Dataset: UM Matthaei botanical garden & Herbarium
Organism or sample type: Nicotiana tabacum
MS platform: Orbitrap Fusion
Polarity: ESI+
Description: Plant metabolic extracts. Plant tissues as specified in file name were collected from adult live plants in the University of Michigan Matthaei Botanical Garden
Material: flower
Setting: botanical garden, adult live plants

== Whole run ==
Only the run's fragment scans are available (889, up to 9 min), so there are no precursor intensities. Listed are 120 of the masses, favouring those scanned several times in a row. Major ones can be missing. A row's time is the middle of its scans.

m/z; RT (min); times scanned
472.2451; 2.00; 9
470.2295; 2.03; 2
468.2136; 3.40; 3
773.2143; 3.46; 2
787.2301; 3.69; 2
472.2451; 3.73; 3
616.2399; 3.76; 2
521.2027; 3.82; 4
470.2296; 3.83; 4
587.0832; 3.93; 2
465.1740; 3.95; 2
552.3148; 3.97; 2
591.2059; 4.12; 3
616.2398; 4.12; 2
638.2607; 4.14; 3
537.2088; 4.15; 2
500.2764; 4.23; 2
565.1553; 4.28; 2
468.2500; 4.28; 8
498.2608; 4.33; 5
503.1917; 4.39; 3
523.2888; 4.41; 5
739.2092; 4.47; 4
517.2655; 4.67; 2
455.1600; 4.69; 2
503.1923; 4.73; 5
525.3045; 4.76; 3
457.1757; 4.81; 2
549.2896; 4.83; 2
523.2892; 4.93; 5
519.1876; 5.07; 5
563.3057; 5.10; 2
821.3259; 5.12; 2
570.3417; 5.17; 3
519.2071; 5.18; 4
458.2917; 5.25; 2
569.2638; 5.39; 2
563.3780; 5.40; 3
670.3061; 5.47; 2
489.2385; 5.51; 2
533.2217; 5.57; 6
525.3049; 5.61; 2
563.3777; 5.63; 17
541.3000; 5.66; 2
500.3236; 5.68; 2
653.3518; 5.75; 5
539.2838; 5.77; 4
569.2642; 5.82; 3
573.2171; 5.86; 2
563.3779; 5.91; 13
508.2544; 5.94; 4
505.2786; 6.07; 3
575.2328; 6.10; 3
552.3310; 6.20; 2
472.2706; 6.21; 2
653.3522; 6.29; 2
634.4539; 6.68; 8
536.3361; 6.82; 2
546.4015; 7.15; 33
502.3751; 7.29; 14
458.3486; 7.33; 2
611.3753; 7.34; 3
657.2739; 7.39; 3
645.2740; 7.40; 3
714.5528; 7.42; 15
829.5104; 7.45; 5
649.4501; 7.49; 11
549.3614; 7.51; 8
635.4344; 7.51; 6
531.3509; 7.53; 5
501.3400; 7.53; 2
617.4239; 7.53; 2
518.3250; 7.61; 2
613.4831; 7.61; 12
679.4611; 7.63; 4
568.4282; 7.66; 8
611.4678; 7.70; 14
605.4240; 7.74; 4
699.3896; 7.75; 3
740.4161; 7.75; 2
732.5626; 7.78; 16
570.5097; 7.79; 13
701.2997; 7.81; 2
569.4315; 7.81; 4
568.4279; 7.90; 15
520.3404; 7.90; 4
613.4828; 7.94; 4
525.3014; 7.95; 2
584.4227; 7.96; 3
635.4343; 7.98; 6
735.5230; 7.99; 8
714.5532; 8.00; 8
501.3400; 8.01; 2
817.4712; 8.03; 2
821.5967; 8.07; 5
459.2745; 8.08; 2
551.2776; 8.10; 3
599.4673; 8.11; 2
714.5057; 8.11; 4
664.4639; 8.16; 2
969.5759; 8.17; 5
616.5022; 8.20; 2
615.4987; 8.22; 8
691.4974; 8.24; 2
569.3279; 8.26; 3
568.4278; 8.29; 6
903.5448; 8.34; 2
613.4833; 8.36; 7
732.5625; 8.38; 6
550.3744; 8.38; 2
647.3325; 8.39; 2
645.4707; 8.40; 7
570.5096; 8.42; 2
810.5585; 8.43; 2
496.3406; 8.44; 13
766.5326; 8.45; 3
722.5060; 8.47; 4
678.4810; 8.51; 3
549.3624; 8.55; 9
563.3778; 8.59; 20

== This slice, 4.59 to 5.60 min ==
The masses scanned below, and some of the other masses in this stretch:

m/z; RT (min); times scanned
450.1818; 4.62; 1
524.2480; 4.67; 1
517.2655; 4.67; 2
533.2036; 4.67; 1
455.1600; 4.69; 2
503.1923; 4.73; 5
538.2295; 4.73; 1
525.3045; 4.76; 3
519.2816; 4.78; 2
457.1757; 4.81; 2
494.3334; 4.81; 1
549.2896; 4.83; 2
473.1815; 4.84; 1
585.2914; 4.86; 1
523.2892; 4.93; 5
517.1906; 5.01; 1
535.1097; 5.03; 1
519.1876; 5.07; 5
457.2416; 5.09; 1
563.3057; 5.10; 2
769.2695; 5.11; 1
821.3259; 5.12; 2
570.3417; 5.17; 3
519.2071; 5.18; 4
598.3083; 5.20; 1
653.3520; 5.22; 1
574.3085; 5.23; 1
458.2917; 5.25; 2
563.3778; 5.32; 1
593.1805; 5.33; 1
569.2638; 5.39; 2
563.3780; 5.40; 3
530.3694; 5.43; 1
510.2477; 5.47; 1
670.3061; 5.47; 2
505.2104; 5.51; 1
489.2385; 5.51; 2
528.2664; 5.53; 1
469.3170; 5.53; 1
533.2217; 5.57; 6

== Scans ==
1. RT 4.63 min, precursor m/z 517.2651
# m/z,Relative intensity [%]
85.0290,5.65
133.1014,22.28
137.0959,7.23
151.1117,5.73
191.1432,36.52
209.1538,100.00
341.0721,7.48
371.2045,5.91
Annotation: Tentatively Eriojaposide B, CC1=CC(=O)CC(C)(C)C1C=CC(C)OC1OC(COC2OC(C)C(O)C(O)C2O)C(O)C(O)C1O or a related isomer (C25H40O11, [M+H]+). Likely class: Fatty Acyls.

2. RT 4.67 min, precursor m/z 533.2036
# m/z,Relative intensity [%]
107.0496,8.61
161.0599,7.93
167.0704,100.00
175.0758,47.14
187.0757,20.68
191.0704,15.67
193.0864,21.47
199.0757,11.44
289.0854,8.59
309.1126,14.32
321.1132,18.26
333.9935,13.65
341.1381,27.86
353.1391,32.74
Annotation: Precursor loses C6H12O6 to 353.1391. Assigned ions: 353.1391 C21H21O5+, 341.1381 C20H21O5+, 193.0864 C11H13O3+, 187.0757 C12H11O2+, 175.0758 C11H11O2+, 167.0704 C9H11O3+. Tentatively COc1cc(C2Oc3c(OC)cc(C=CCO)cc3C2COC2OC(CO)C(O)C(O)C2O)cc(OC)c1O or a related isomer (C27H34O12, [M+H-H2O]+). Likely class: 2-arylbenzofuran flavonoids.

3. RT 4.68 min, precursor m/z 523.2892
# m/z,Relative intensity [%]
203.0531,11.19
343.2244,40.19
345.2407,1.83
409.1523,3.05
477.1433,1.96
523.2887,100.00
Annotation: Fragment formulas: 345.2407 C20H34NaO3+, 343.2244 C20H32NaO3+, 203.0531 C6H12NaO6+. Likely formula C26H44O9 ([M+Na]+, ion C26H44NaO9+).

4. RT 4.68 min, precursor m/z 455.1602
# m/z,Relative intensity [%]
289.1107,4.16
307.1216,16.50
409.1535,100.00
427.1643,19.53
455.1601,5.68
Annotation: Formula candidates: C19H27N4O7S+ 0.23.

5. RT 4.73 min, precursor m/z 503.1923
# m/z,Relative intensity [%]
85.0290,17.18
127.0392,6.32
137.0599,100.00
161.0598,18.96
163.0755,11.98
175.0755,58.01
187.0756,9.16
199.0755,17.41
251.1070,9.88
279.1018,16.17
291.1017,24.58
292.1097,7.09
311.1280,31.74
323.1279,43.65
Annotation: Fragment formulas: 323.1279 C20H19O4+, 311.1280 C19H19O4+, 291.1017 C19H15O3+, 175.0755 C11H11O2+, 161.0598 C10H9O2+, 137.0599 C8H9O2+. Composition C26H31O10+; not identified further.

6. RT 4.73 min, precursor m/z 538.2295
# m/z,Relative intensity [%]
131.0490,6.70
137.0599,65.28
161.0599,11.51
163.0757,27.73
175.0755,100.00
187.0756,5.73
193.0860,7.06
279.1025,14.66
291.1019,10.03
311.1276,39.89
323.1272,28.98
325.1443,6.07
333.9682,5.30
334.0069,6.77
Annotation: Assigned ions: 311.1276 C19H19O4+, 175.0755 C11H11O2+, 163.0757 C10H11O2+, 137.0599 C8H9O2+. Tentatively COc1cc(C2Oc3c(OC)cc(C=CCO)cc3C2COC2OC(CO)C(O)C(O)C2O)ccc1O or a related isomer (C26H32O11, [M+NH4]+). Likely class: 2-arylbenzofuran flavonoids.

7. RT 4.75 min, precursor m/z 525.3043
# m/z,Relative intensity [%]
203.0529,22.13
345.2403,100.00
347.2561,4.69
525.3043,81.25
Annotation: Assigned product ions: 347.2561 C20H36NaO3+, 345.2403 C20H34NaO3+, 203.0529 C6H12NaO6+. Likely formula C26H46O9 ([M+Na]+, ion C26H46NaO9+).

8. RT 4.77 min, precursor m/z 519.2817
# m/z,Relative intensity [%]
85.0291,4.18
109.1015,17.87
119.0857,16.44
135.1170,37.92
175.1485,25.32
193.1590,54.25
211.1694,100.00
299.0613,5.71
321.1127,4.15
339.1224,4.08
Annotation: Fragments: 211.1694 C13H23O2+, 193.1590 C13H21O+, 175.1485 C13H19+, 135.1170 C10H15+, 119.0857 C9H11+, 109.1015 C8H13+. Likely formula C25H42O11 ([M+H]+, ion C25H43O11+). Likely class: Fatty Acyls.

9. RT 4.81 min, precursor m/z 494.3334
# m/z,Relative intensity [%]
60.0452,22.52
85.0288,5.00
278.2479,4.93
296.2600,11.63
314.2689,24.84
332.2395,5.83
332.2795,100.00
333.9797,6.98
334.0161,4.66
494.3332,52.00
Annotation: Peaks explained: 332.2795 C18H38NO4+, 314.2689 C18H36NO3+, 296.2600 C18H34NO2+, 60.0452 C2H6NO+. Likely formula C24H47NO9 ([M+H]+, ion C24H48NO9+). Likely class: Fatty Acyls.

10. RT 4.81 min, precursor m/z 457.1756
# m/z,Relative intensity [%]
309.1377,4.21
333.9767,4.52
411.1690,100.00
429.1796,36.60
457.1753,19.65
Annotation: Formula candidates: C19H29N4O7S+ 0.35.

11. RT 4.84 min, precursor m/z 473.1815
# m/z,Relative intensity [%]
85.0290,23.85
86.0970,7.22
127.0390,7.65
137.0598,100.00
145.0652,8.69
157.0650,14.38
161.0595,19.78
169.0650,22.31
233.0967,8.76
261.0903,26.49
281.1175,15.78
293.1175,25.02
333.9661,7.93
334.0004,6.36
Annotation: Peaks explained: 293.1175 C19H17O3+, 137.0598 C8H9O2+. Composition C25H29O9+; not identified further.

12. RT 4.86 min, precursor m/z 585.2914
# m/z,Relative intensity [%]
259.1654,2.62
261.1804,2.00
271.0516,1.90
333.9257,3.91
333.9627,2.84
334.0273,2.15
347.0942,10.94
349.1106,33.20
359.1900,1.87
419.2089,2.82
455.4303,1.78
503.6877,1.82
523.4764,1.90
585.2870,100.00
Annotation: Likely formula C27H46O12 ([M+Na]+, ion C27H46NaO12+). A better scan would help confirm this.

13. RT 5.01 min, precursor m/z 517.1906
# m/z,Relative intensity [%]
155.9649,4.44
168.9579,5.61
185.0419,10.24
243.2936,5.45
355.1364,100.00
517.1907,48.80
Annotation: Precursor loses C6H10O5 to 355.1364. Fragment formulas: 355.1364 C15H24NaO8+, 185.0419 C6H10NaO5+. Tentative composition C21H34NaO13+.

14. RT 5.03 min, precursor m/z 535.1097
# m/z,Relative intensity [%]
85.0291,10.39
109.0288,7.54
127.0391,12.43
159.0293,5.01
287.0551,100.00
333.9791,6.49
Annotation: Assigned ions: 287.0551 C15H11O6+, 127.0391 C6H7O3+. Likely UNII-Y21Y84KXUM, O=C(O)CC(=O)OCC1OC(Oc2c(-c3ccc(O)cc3)oc3cc(O)cc(O)c3c2=O)C(O)C(O)C1O or a close isomer (C24H22O14, [M+H]+). Likely class: Flavonoids.

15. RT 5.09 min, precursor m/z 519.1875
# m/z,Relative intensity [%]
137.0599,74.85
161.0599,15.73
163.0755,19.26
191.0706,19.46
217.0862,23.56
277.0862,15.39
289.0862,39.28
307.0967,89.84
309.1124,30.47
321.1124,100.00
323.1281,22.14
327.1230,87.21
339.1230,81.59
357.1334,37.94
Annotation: Assigned ions: 339.1230 C20H19O5+, 327.1230 C19H19O5+, 321.1124 C20H17O4+, 307.0967 C19H15O4+. Composition C26H31O11+; not identified further.

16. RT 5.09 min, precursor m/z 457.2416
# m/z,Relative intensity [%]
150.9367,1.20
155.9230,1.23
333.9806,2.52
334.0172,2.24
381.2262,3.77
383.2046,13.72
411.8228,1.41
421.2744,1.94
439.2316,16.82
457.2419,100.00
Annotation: Precursor loses H2O to 439.2316. Formula candidates: C21H38NaO9+ 0.83. Top candidate: [M+Na]+ of C21H38O9. If C21H38NaO9+: fragments: 439.2316 C21H36NaO8+, 383.2046 C18H32NaO7+, 381.2262 C19H34NaO6+.

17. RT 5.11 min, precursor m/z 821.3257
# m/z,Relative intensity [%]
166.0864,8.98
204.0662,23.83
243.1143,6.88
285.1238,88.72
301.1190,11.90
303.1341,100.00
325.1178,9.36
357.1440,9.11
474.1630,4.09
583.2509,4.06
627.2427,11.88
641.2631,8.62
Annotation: Fragment formulas: 303.1341 C16H19N2O4+, 285.1238 C16H17N2O3+, 204.0662 C11H10NO3+. Likely formula C41H48N4O14 ([M+H]+, ion C41H49N4O14+). Likely class: Tetrapyrroles and derivatives.
Structure candidates, most likely first:
- COC(=O)C1C(=O)c2c([nH]c(Cc3[nH]c(C=O)c(C)c3CCOC3OC(CO)C(O)C(O)C3O)c2C)C1c1[nH]c(C=C2NC(=O)C(C3CO3)=C2C)c(C)c1CCC(=O)O as [M+H]+ (in silico), p=10%
- Ep-PxB-2, COC(=O)C1C(=O)c2c([nH]c(Cc3[nH]c(C=O)c(C)c3CCOC3OC(CO)C(O)C(O)C3O)c2C)C1c1[nH]c(C=C2NC(=O)C(C(O)CO)=C2C)c(C)c1CCC(=O)O as [M+H-H2O]+, p=4%
- COC(=O)C1C(=O)c2c([nH]c(Cc3[nH]c(C=O)c(C)c3CCOC3OC(CO)C=C(O)C3O)c2C)C1c1[nH]c(C=C2NC(=O)C(C(O)CO)=C2C)c(C)c1CCC(=O)O as [M+H]+ (in silico), p=3%
- something else, p=83%

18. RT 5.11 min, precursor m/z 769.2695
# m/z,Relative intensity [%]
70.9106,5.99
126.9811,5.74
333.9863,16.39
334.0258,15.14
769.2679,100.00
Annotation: Composition C37H46NaO16+; not identified further. A better scan would help confirm this.

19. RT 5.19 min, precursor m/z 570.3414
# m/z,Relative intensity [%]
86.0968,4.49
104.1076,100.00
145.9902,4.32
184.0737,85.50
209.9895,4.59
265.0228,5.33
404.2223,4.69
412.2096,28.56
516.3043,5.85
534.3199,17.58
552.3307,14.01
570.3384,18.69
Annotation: Precursor loses H2O to 552.3307, 2 H2O to 534.3199. Assigned product ions: 552.3307 C26H51NO9P+, 534.3199 C26H49NO8P+, 412.2096 C17H35NO8P+, 184.0737 C5H15NO4P+, 104.1076 C5H14NO+, 86.0968 C5H12N+. Tentatively the lipid LPC 18:1;O3 (C26H52NO10P, [M+H]+).

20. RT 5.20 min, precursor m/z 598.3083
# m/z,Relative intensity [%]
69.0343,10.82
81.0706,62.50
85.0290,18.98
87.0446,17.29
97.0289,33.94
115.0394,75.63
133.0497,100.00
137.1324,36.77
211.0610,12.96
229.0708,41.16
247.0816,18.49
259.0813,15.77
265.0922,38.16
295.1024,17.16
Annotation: Assigned ions: 265.0922 C10H17O8+, 229.0708 C10H13O6+, 137.1324 C10H17+, 133.0497 C5H9O4+, 115.0394 C5H7O3+, 81.0706 C6H9+. Likely formula C26H44O14 ([M+NH4]+, ion C26H48NO14+). Likely class: Prenol lipids.

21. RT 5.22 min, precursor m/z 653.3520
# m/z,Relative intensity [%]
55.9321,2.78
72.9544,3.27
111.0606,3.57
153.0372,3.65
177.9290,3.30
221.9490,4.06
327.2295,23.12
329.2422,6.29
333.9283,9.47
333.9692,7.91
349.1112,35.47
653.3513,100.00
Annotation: Likely formula C32H54O12 ([M+Na]+, ion C32H54NaO12+). Another ion of the same compound would help confirm this.

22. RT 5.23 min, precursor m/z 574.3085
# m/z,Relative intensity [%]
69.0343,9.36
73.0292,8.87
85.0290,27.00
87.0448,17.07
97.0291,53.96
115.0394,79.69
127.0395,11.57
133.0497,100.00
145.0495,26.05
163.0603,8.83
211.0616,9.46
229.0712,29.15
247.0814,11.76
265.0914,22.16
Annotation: Peaks explained: 229.0712 C10H13O6+, 133.0497 C5H9O4+, 115.0394 C5H7O3+, 97.0291 C5H5O2+. Likely formula C24H44O14 ([M+NH4]+, ion C24H48NO14+). Likely class: Fatty Acyls.

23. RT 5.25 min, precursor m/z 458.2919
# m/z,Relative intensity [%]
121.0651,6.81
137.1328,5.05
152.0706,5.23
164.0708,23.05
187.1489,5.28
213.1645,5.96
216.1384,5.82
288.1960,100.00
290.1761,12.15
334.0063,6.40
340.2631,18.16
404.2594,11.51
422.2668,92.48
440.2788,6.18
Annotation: Precursor loses 3 H2O to 404.2594. Fragment formulas: 404.2594 C27H34NO2+, 340.2631 C23H34NO+, 290.1761 C17H24NO3+, 288.1960 C18H26NO2+, 164.0708 C9H10NO2+, 121.0651 C8H9O+. Tentative composition C27H40NO5+.

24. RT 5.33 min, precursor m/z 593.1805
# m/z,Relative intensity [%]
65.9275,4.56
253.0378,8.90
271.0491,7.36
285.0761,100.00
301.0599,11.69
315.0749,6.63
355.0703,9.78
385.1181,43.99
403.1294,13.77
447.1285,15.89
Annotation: Formula candidates: C27H33N2O11S+ 0.31.

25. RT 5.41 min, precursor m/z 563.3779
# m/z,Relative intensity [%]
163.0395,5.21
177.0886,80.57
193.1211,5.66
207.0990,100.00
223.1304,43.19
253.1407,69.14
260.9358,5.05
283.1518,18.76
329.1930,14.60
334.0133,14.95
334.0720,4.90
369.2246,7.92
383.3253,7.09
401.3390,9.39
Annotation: Formula candidates: C27H56NaO10+ 0.21.

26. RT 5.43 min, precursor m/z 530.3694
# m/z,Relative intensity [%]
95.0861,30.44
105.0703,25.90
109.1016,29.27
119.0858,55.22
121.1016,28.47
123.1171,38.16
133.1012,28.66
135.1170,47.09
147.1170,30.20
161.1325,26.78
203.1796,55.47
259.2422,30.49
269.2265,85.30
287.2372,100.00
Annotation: Assigned ions: 287.2372 C20H31O+, 269.2265 C20H29+, 203.1796 C15H23+, 119.0858 C9H11+. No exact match. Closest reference: a known compound, C=C1C(OC2OC(CO)C(O)C(O)C2O)CC2C(C)(C)C(O)CCC2(C)C1CCC(C)=CCO ([M+NH4]+ 502.3374), shifted by +28.0313 (+C2H4). (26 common, 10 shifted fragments) So [M+NH4]+ of C28H48O8. The scaffold is a hypothesis.

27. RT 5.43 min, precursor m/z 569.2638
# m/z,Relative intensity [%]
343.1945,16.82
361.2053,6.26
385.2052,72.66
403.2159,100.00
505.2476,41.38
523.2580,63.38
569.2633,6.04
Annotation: Precursor loses CH2O2 to 523.2580, CH2O2 + H2O to 505.2476. Formula candidates: C26H41N4O8S+ 0.08.

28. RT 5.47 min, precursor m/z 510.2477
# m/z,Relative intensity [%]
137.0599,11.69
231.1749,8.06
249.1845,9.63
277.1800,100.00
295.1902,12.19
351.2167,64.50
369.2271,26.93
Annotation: Formula candidates: C29H36NO7+ 0.14.

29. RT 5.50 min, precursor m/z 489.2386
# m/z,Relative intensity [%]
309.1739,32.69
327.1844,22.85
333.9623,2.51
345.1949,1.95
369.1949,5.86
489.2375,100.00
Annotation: Precursor loses C6H12O6 to 309.1739. Formula candidates: C21H37N4O7S+ 0.13.

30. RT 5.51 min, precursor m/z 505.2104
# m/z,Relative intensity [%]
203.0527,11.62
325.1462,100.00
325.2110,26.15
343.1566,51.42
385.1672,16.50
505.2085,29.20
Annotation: Precursor loses C6H10O5 to 343.1566, C6H12O6 to 325.1462.

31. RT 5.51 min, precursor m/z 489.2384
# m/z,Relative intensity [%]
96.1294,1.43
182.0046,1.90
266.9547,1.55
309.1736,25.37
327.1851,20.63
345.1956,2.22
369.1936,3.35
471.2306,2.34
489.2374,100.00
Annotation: Precursor loses C6H10O5 to 327.1851, C6H12O6 to 309.1736. Formula candidates: C21H37N4O7S+ 0.27.

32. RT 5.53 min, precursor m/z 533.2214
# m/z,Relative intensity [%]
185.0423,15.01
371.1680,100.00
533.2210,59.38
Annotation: Precursor loses C6H10O5 to 371.1680. Fragment formulas: 371.1680 C16H28NaO8+, 185.0423 C6H10NaO5+. Likely formula C22H38O13 ([M+Na]+, ion C22H38NaO13+). Likely class: Saccharolipids.
Structure candidates for C22H38O13 [M+Na]+, most likely first:
- CC(C)CC(=O)OC1C(CO)OC(OC2(CO)OC(CO)C(O)C2O)C(OC(=O)CC(C)C)C1O, p=7%
- CCC(C)C(=O)OC1C(O)C(OC2(CO)OC(CO)C(O)C2O)OC(CO)C1OC(=O)CC(C)C, p=6%
- CC(C)CC(=O)OC1C(CO)OC(OC2(CO)OC(CO)C(O)C2O)C(O)C1OC(=O)CC(C)C, p=6%
- CCC(C)C(=O)OC1C(CO)OC(OC2(CO)OC(CO)C(O)C2O)C(OC(=O)C(C)CC)C1O, p=5%
- something else, p=76%

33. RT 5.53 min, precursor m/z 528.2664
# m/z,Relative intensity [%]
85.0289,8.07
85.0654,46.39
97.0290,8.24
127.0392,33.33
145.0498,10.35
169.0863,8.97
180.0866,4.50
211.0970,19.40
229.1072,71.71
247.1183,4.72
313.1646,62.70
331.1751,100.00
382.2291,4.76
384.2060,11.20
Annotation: Elutes with scan 32, and together they fit one molecule, C22H38O13, as [M+Na]+ there and [M+NH4]+ here. So this ion is probably C22H42NO13+.

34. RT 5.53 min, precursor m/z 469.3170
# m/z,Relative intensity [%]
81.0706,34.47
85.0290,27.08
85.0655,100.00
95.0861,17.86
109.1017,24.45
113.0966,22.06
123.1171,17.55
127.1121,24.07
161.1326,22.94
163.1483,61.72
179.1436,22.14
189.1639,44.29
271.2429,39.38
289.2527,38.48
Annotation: Precursor loses C6H12O6 to 289.2527. Formula candidates: C26H45O7+ 0.84. Top candidate: [M+H]+ of C26H44O7. If C26H45O7+: peaks explained: 271.2429 C20H31+, 189.1639 C14H21+, 163.1483 C12H19+, 85.0655 C5H9O+. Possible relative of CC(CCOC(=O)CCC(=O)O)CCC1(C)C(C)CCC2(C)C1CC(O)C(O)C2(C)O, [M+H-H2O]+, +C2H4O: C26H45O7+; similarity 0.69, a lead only.

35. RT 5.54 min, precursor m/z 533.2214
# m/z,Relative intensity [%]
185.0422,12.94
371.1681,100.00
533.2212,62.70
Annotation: Precursor loses C6H10O5 to 371.1681. Assigned product ions: 371.1681 C16H28NaO8+, 185.0422 C6H10NaO5+. Likely formula C22H38O13 ([M+Na]+, ion C22H38NaO13+). Likely class: Saccharolipids.
Structure candidates for C22H38O13 [M+Na]+, most likely first:
- CC(C)CC(=O)OC1C(CO)OC(OC2(CO)OC(CO)C(O)C2O)C(OC(=O)CC(C)C)C1O, p=7%
- CCC(C)C(=O)OC1C(O)C(OC2(CO)OC(CO)C(O)C2O)OC(CO)C1OC(=O)CC(C)C, p=6%
- CC(C)CC(=O)OC1C(CO)OC(OC2(CO)OC(CO)C(O)C2O)C(O)C1OC(=O)CC(C)C, p=6%
- CCC(C)C(=O)OC1C(CO)OC(OC2(CO)OC(CO)C(O)C2O)C(OC(=O)C(C)CC)C1O, p=5%
- something else, p=76%

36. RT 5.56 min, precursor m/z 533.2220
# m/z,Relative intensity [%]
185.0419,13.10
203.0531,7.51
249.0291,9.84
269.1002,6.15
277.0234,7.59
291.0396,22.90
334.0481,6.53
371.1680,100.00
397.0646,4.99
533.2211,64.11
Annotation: Precursor loses C6H10O5 to 371.1680. Likely formula C22H38O13 ([M+Na]+, ion C22H38NaO13+). A better scan would help confirm this.

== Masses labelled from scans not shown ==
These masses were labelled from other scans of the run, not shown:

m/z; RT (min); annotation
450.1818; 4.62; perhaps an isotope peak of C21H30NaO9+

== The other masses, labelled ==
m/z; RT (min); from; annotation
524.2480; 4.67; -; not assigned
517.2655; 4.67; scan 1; tentatively Eriojaposide B or an isomer, C25H40O11 [M+H]+
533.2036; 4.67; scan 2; tentatively COc1cc(C2Oc3c(OC)cc(C=CCO)cc3C2COC2OC(CO)C(O)C(O)C2O)cc(OC)c1O or an isomer, C27H34O12 [M+H-H2O]+
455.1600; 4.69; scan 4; not assigned
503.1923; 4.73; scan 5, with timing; probably [M+H-H2O]+ of the molecule that gives 538.2295 (C26H32O11)
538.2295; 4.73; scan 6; tentatively COc1cc(C2Oc3c(OC)cc(C=CCO)cc3C2COC2OC(CO)C(O)C(O)C2O)ccc1O or an isomer, C26H32O11 [M+NH4]+
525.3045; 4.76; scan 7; probably C26H46O9 [M+Na]+
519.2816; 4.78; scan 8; probably C25H42O11 [M+H]+
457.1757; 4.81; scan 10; not assigned
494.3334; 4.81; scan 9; probably C24H47NO9 [M+H]+
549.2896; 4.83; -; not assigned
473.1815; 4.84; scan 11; C25H29O9+
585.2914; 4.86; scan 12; probably C27H46O12 [M+Na]+
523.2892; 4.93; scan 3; probably C26H44O9 [M+Na]+
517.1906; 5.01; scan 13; tentatively C21H34NaO13+
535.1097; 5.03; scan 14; likely UNII-Y21Y84KXUM or an isomer, C24H22O14 [M+H]+
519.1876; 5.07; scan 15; C26H31O11+
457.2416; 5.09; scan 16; not assigned
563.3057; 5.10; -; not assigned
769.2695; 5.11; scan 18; probably C37H46NaO16+
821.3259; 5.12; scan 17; probably C41H48N4O14 [M+H]+
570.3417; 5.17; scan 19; tentatively LPC 18:1;O3, C26H52NO10P [M+H]+
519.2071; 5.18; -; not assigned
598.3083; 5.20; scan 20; probably C26H44O14 [M+NH4]+
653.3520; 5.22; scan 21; probably C32H54O12 [M+Na]+
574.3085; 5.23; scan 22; probably C24H44O14 [M+NH4]+
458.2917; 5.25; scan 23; tentatively C27H40NO5+
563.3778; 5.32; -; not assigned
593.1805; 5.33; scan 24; not assigned
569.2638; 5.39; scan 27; not assigned
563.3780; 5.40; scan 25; not assigned
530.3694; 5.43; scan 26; probably C28H48O8 [M+NH4]+
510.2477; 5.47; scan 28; not assigned
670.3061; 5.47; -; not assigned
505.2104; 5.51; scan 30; not assigned
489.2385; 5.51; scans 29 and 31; not assigned
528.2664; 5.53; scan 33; probably C22H38O13 [M+NH4]+
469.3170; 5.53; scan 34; not assigned
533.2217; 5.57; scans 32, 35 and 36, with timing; probably [M+Na]+ of the molecule that gives 528.2664 (C22H38O13)

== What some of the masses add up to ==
- At 4.73 min, 2 masses probably come from one molecule, tentatively COc1cc(C2Oc3c(OC)cc(C=CCO)cc3C2COC2OC(CO)C(O)C(O)C2O)ccc1O or an isomer (C26H32O11): 538.2295 [M+NH4]+ and 503.1923 [M+H-H2O]+.
- At 5.53 min, 2 masses probably come from one molecule, C22H38O13: 528.2664 [M+NH4]+ and 533.2217 [M+Na]+.